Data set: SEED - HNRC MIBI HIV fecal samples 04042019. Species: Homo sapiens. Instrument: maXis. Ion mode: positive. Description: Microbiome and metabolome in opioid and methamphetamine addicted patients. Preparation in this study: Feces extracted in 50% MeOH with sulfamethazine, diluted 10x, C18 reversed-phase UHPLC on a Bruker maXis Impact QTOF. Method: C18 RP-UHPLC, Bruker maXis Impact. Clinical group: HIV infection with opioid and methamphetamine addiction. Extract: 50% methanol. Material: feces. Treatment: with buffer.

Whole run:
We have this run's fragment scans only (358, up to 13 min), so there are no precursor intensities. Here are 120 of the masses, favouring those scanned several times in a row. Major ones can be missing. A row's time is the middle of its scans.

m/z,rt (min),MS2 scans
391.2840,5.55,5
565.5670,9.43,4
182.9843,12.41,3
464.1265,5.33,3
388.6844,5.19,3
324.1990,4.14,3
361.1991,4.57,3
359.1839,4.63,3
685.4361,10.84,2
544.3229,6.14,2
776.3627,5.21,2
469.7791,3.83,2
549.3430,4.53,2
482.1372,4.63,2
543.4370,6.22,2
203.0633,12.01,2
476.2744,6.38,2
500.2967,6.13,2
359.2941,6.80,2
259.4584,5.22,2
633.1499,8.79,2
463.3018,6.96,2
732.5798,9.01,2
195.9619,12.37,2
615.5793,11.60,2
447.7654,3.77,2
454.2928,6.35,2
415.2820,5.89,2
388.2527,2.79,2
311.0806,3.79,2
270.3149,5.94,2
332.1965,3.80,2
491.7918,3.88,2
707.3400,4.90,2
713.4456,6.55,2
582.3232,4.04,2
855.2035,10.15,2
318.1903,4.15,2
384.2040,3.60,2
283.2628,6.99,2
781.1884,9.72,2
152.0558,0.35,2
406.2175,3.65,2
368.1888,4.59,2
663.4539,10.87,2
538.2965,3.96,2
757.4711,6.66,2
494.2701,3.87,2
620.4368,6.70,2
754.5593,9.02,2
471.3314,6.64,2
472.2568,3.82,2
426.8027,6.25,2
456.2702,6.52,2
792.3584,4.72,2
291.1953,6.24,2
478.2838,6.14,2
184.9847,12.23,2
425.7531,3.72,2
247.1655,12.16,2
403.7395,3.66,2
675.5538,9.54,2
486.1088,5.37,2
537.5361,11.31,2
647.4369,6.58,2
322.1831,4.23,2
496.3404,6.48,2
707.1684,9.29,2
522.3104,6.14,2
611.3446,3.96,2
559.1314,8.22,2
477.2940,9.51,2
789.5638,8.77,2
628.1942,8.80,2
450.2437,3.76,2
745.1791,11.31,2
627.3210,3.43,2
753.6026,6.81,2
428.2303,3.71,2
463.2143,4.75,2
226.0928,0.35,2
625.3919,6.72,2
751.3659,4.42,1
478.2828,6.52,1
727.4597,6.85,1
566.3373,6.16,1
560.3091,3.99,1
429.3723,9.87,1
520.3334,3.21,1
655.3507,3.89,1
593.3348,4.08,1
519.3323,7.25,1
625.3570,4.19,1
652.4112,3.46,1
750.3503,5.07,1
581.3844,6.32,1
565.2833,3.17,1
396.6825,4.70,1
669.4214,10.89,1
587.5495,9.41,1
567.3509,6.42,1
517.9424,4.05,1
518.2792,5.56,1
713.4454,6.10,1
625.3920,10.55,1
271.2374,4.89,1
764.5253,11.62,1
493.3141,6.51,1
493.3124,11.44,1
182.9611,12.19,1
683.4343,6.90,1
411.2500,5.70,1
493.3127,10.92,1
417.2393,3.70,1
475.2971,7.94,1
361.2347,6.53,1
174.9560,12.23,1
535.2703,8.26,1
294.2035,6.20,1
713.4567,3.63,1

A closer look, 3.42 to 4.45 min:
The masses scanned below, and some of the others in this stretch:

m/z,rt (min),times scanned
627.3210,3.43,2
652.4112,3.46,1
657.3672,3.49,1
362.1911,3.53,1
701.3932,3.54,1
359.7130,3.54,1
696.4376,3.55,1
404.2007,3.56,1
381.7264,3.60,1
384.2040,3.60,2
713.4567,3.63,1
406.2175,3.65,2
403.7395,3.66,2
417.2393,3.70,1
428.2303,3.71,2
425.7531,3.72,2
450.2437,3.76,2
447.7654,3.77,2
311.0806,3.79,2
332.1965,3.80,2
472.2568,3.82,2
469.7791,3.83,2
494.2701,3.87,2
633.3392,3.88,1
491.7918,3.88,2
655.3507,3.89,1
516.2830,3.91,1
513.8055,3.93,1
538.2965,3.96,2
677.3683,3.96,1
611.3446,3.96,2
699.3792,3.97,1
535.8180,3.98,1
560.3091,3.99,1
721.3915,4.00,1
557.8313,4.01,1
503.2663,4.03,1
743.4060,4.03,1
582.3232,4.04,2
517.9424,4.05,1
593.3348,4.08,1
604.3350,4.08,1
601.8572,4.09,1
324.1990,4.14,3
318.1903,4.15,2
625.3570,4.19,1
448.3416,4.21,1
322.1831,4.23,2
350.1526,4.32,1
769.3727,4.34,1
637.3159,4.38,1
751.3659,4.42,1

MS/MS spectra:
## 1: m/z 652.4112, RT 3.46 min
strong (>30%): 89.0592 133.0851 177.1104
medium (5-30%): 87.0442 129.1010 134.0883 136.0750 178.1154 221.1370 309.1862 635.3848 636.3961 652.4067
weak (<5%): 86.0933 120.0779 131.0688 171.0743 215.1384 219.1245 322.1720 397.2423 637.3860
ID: Assigned ions: 133.0851 C6H13O3+, 89.0592 C4H9O2+. Tentative: HO-PEG14-OH (C28H58O15, [M+NH4]+), OCCOCCOCCOCCOCCOCCOCCOCCOCCOCCOCCOCCOCCOCCO, or a close isomer.

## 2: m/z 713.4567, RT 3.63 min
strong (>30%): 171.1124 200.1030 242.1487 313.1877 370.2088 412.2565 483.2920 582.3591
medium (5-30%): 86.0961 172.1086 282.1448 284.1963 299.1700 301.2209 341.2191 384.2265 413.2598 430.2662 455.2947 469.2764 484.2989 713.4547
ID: Fragment formulas: 483.2920 C26H43O8+, 242.1487 C11H20N3O3+, 171.1124 C8H15N2O2+. Ion C33H61N8O9+, likely [M+H]+ of C33H60N8O9; structure open.

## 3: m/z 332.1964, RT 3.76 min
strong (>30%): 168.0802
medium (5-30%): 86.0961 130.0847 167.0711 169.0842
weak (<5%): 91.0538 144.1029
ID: Fragment formulas: 168.0802 C12H10N+, 130.0847 C6H12NO2+, 86.0961 C5H12N+. Ion C18H26N3O3+; neutral C18H25N3O3, RDBE 8; structure open.

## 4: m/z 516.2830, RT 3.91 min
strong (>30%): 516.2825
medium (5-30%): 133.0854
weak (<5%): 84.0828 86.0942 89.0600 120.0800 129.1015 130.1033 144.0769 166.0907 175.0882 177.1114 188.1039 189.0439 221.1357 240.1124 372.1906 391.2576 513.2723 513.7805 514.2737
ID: Fragments with one fitting formula: 133.0854 C6H13O3+, 129.1015 C6H13N2O+, 120.0800 C8H10N+. No confident formula. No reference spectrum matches.

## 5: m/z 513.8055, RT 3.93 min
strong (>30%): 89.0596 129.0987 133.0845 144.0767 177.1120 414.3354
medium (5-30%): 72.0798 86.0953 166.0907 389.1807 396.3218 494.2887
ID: Fragments with one fitting formula: 89.0596 C4H9O2+, 86.0953 C5H12N+, 72.0798 C4H10N+. No confident formula. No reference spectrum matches.

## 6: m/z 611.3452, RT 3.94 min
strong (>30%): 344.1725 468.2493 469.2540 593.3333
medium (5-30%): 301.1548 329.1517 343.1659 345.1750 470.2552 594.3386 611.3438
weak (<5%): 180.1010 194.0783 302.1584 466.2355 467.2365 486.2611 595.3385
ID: Peaks explained: 468.2493 C31H34NO3+, 344.1725 C22H22N3O+. Ion C33H47N4O7+, likely [M+H]+ of C33H46N4O7; structure open.
Candidates for C33H46N4O7 [M+H]+, with the chance of each:
- CCC1C(C=C2NC(Cc3[nH]c(CC4NC(=O)C(C(C)O)=C4C)c(C)c3CCC(=O)O)=C(CCC(=O)O)C2C)NC(=O)C1C: 0.06
- CC=C1C(O)NC(Cc2[nH]c(C=c3[nH]c(=C(O)C4NC(=O)C(C)C4CC)c(C)c3CCC(=O)O)c(CCC(=O)O)c2C)C1C: 0.06
- none of these: 0.88

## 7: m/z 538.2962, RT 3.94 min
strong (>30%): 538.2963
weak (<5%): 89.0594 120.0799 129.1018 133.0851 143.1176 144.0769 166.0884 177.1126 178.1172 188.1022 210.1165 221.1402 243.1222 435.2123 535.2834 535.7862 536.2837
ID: Fragments with one fitting formula: 143.1176 C7H15N2O+, 133.0851 C6H13O3+, 129.1018 C6H13N2O+, 120.0799 C8H10N+, 89.0594 C4H9O2+. No confident formula. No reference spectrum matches.

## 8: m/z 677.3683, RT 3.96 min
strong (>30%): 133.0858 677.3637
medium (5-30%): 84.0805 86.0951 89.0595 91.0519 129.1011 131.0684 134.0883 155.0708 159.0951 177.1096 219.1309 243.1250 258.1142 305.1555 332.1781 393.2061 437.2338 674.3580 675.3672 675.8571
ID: Fragments with one fitting formula: 89.0595 C4H9O2+, 84.0805 C5H10N+. No confident formula. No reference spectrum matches.

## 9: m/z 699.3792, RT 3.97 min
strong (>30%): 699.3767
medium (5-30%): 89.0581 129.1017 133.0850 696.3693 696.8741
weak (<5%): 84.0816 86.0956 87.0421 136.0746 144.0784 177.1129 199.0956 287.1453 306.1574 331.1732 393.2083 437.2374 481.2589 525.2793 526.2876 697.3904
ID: Fragments with one fitting formula: 136.0746 C8H10NO+, 133.0850 C6H13O3+, 129.1017 C6H13N2O+, 86.0956 C5H12N+. No confident formula. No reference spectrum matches.

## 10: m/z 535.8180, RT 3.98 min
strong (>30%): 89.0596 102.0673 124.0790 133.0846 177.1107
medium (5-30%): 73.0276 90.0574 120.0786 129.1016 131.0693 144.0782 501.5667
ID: Fragments with one fitting formula: 131.0693 C6H11O3+, 129.1016 C6H13N2O+, 89.0596 C4H9O2+, 73.0276 C3H5O2+. No confident formula. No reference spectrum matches.

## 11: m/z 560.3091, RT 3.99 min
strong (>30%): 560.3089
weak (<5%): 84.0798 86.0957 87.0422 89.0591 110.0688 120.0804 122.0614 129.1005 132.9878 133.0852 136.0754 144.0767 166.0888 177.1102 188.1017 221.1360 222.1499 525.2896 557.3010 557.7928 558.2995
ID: Fragments with one fitting formula: 136.0754 C8H10NO+, 133.0852 C6H13O3+, 89.0591 C4H9O2+, 86.0957 C5H12N+, 84.0798 C5H10N+. No confident formula. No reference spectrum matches.

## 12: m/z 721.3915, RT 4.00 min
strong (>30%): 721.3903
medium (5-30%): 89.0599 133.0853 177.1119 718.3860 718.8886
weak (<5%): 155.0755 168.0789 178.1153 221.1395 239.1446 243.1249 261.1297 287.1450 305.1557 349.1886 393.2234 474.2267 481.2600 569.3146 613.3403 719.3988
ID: Best ion formula, uncertain: C43H53N4O6+. This scan alone may not settle the call.

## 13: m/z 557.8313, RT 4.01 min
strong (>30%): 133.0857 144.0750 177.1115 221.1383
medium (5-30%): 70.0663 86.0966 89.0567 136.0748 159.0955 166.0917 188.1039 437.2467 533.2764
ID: Fragments with one fitting formula: 136.0748 C8H10NO+, 133.0857 C6H13O3+. No confident formula. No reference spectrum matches.

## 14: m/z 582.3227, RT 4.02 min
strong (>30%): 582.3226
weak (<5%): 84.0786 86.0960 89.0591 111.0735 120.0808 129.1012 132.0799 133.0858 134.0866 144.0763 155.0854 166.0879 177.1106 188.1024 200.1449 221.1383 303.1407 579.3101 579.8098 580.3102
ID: Fragments with one fitting formula: 133.0858 C6H13O3+, 132.0799 C9H10N+, 129.1012 C6H13N2O+, 89.0591 C4H9O2+, 86.0960 C5H12N+. No confident formula. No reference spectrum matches.

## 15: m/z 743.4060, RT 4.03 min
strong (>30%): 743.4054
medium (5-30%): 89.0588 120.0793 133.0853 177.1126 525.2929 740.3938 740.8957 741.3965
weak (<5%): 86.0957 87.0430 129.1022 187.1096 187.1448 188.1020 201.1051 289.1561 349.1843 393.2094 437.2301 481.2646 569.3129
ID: Fragments with one fitting formula: 133.0853 C6H13O3+, 89.0588 C4H9O2+, 87.0430 C4H7O2+, 86.0957 C5H12N+. No confident formula. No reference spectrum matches.

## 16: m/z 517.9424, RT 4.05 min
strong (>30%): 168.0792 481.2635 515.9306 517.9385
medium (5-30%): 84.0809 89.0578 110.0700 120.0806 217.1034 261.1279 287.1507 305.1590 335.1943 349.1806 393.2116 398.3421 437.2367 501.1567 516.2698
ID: Fragments with one fitting formula: 120.0806 C8H10N+, 110.0700 C5H8N3+, 84.0809 C5H10N+. No confident formula. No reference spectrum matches.

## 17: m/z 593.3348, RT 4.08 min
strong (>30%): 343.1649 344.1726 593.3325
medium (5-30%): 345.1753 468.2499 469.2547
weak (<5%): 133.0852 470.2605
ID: Fragment formulas: 469.2547 C28H37O6+, 468.2499 C31H34NO3+, 344.1726 C22H22N3O+. Ion C33H45N4O6+, likely [M+H]+ of C33H44N4O6; structure open. Likely class: Tetrapyrroles and derivatives.
Candidates for C33H44N4O6 [M+H]+, with the chance of each:
- CCC1=C(C)C(Cc2[nH]c(C=C3N=C(CC4NC(=O)C(C)C4CC)C(C)=C3CCC(=O)O)c(CCC(=O)O)c2C)NC1=O (in silico): 0.16
- none of these: 0.84

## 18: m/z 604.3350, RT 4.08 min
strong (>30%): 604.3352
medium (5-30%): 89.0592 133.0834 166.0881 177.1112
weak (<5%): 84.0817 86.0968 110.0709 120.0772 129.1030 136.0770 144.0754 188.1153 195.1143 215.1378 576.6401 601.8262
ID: Fragments with one fitting formula: 144.0754 C5H10N3O2+, 89.0592 C4H9O2+. No confident formula. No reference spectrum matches.

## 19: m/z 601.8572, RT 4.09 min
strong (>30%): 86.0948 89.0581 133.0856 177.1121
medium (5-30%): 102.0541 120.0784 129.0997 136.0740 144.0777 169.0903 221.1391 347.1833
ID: Fragments with one fitting formula: 133.0856 C6H13O3+, 102.0541 C4H8NO2+. No confident formula. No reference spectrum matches.

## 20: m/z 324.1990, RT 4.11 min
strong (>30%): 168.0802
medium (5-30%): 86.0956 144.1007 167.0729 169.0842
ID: Fragments with one fitting formula: 144.1007 C7H14NO2+, 86.0956 C5H12N+. Ranked ion formulas (unconfirmed): C18H30NO2S+, score 0.43. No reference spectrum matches.

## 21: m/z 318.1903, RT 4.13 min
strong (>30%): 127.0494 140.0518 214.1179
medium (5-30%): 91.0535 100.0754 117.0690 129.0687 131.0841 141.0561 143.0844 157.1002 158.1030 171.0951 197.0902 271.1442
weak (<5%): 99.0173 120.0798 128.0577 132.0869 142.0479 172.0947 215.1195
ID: Fragments with one fitting formula: 127.0494 C5H7N2O2+, 117.0690 C9H9+, 100.0754 C5H10NO+, 91.0535 C7H7+. No confident formula. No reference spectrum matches.

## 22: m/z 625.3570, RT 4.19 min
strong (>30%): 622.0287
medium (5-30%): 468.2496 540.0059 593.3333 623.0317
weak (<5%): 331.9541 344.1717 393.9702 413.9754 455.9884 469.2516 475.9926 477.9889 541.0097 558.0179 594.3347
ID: Composition C34H49N4O7+; not identified further. This scan alone may not settle the call. Much of the strong signal is not assigned to this ion.

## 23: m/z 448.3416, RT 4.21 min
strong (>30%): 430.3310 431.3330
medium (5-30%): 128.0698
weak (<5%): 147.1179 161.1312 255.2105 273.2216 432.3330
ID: Composition C27H46NO4+; not identified further. This scan alone may not settle the call.

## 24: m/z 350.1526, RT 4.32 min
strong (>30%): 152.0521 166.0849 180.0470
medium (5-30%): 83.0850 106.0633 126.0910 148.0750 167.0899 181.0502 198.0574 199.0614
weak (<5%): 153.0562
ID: Ranked ion formulas (unconfirmed): C17H24N3O3S+, score 0.84. The first would be C17H23N3O3S as [M+H]+. Assuming C17H24N3O3S+: assigned product ions: 198.0574 C9H12NO2S+, 180.0470 C9H10NOS+, 166.0849 C9H12NO2+, 152.0521 C8H10NS+. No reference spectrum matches.

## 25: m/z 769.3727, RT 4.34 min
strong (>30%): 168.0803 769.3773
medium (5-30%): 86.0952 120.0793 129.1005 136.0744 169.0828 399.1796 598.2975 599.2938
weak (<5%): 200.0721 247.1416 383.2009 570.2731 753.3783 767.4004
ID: Fragments with one fitting formula: 168.0803 C12H10N+, 86.0952 C5H12N+. No confident formula. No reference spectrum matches.

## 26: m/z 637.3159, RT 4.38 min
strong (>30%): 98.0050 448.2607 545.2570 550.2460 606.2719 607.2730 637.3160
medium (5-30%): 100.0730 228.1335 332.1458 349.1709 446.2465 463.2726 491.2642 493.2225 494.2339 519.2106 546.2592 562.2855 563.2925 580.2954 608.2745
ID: Neutral losses: CH5N to 606.2719. Assigned product ions: 606.2719 C32H40N5O5S+, 550.2460 C29H36N5O4S+, 493.2225 C27H33N4O3S+, 349.1709 C22H25N2S+, 228.1335 C10H18N3O3+, 98.0050 C4H4NS+. [M+H]+ of C33H44N6O5S, probably CNC(=O)NC(CCN1CCOCC1)C(=O)NC(CCC(Cc1ccccc1)NC(=O)OCc1cncs1)Cc1ccccc1.
Candidates for C33H44N6O5S [M+H]+, with the chance of each:
- CNC(=O)NC(CCN1CCOCC1)C(=O)NC(CCC(Cc1ccccc1)NC(=O)OCc1cncs1)Cc1ccccc1: 0.78
- none of these: 0.22

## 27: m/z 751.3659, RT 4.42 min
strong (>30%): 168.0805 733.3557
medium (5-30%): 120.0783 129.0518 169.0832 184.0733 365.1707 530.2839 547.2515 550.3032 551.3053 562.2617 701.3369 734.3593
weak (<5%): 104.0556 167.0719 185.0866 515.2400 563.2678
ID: Assigned product ions: 733.3557 C42H44F3N8O+, 701.3369 C42H43F2N6O2+, 550.3032 C33H37FN7+. Ion C42H46F3N8O2+; neutral C42H45F3N8O2, RDBE 23; structure open.

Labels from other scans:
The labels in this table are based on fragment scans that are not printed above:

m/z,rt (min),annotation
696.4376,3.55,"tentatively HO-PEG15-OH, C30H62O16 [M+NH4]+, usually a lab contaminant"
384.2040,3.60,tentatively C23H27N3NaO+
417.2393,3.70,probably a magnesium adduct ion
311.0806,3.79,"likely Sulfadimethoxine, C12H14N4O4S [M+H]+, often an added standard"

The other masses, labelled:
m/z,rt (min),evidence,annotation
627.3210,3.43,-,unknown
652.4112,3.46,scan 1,"tentatively HO-PEG14-OH or an isomer, C28H58O15 [M+NH4]+, usually a lab contaminant"
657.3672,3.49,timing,"probably [M+Na]+ of the molecule that gives 652.4112 (tentatively HO-PEG14-OH or an isomer), usually a lab contaminant"
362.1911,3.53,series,"likely an ethoxylated polymer, one of a series 44.026 Da apart in neutral mass"
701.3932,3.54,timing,"probably [M+Na]+ of the molecule that gives 696.4376 (tentatively HO-PEG15-OH), usually a lab contaminant"
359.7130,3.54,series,"likely an ethoxylated polymer, one of a series 44.026 Da apart in neutral mass"
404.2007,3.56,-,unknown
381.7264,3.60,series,"likely an ethoxylated polymer, one of a series 44.026 Da apart in neutral mass"
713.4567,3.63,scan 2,probably C33H60N8O9 [M+H]+
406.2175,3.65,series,"likely an ethoxylated polymer, one of a series 44.026 Da apart in neutral mass"
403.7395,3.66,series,"likely an ethoxylated polymer, one of a series 44.026 Da apart in neutral mass"
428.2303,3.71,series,"likely an ethoxylated polymer, one of a series 44.026 Da apart in neutral mass"
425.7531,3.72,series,"likely an ethoxylated polymer, one of a series 44.026 Da apart in neutral mass"
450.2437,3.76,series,"likely an ethoxylated polymer, one of a series 44.026 Da apart in neutral mass"
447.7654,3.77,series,"likely an ethoxylated polymer, one of a series 44.026 Da apart in neutral mass"
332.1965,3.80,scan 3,C18H26N3O3+
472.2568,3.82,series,"likely an ethoxylated polymer, one of a series 44.026 Da apart in neutral mass"
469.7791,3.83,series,"likely an ethoxylated polymer, one of a series 44.026 Da apart in neutral mass"
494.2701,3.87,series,"likely an ethoxylated polymer, one of a series 44.026 Da apart in neutral mass"
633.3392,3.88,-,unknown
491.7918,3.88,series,"likely an ethoxylated polymer, one of a series 44.026 Da apart in neutral mass"
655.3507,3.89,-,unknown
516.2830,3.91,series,"likely an ethoxylated polymer, one of a series 44.026 Da apart in neutral mass"
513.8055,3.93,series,"likely an ethoxylated polymer, one of a series 44.026 Da apart in neutral mass"
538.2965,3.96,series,"likely an ethoxylated polymer, one of a series 44.026 Da apart in neutral mass"
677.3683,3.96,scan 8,unknown
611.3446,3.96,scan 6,probably C33H46N4O7 [M+H]+
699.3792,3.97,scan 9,unknown
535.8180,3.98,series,"likely an ethoxylated polymer, one of a series 44.026 Da apart in neutral mass"
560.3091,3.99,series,"likely an ethoxylated polymer, one of a series 44.026 Da apart in neutral mass"
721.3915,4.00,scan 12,tentatively C43H53N4O6+
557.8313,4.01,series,"likely an ethoxylated polymer, one of a series 44.026 Da apart in neutral mass"
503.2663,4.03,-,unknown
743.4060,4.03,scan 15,unknown
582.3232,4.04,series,"likely an ethoxylated polymer, one of a series 44.026 Da apart in neutral mass"
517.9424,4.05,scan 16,unknown
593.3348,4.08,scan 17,probably C33H44N4O6 [M+H]+
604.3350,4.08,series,"likely an ethoxylated polymer, one of a series 44.026 Da apart in neutral mass"
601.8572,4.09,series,"likely an ethoxylated polymer, one of a series 44.026 Da apart in neutral mass"
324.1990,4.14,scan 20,unknown
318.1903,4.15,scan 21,unknown
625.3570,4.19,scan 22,probably C34H49N4O7+ (the spectrum may be mixed)
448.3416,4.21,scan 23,probably C27H46NO4+
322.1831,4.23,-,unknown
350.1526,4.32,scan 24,unknown
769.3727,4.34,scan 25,unknown
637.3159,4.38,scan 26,"likely CNC(=O)NC(CCN1CCOCC1)C(=O)NC(CCC(Cc1ccccc1)NC(=O)OCc1cncs1)Cc1ccccc1, C33H44N6O5S [M+H]+"
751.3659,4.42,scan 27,C42H46F3N8O2+

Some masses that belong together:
- At 3.46 min, 2 masses probably come from one molecule, tentatively HO-PEG14-OH or an isomer (C28H58O15), usually a lab contaminant: 652.4112 [M+NH4]+ and 657.3672 [M+Na]+.
- At 3.55 min, 2 masses probably come from one molecule, tentatively HO-PEG15-OH (C30H62O16), usually a lab contaminant: 696.4376 [M+NH4]+ and 701.3932 [M+Na]+.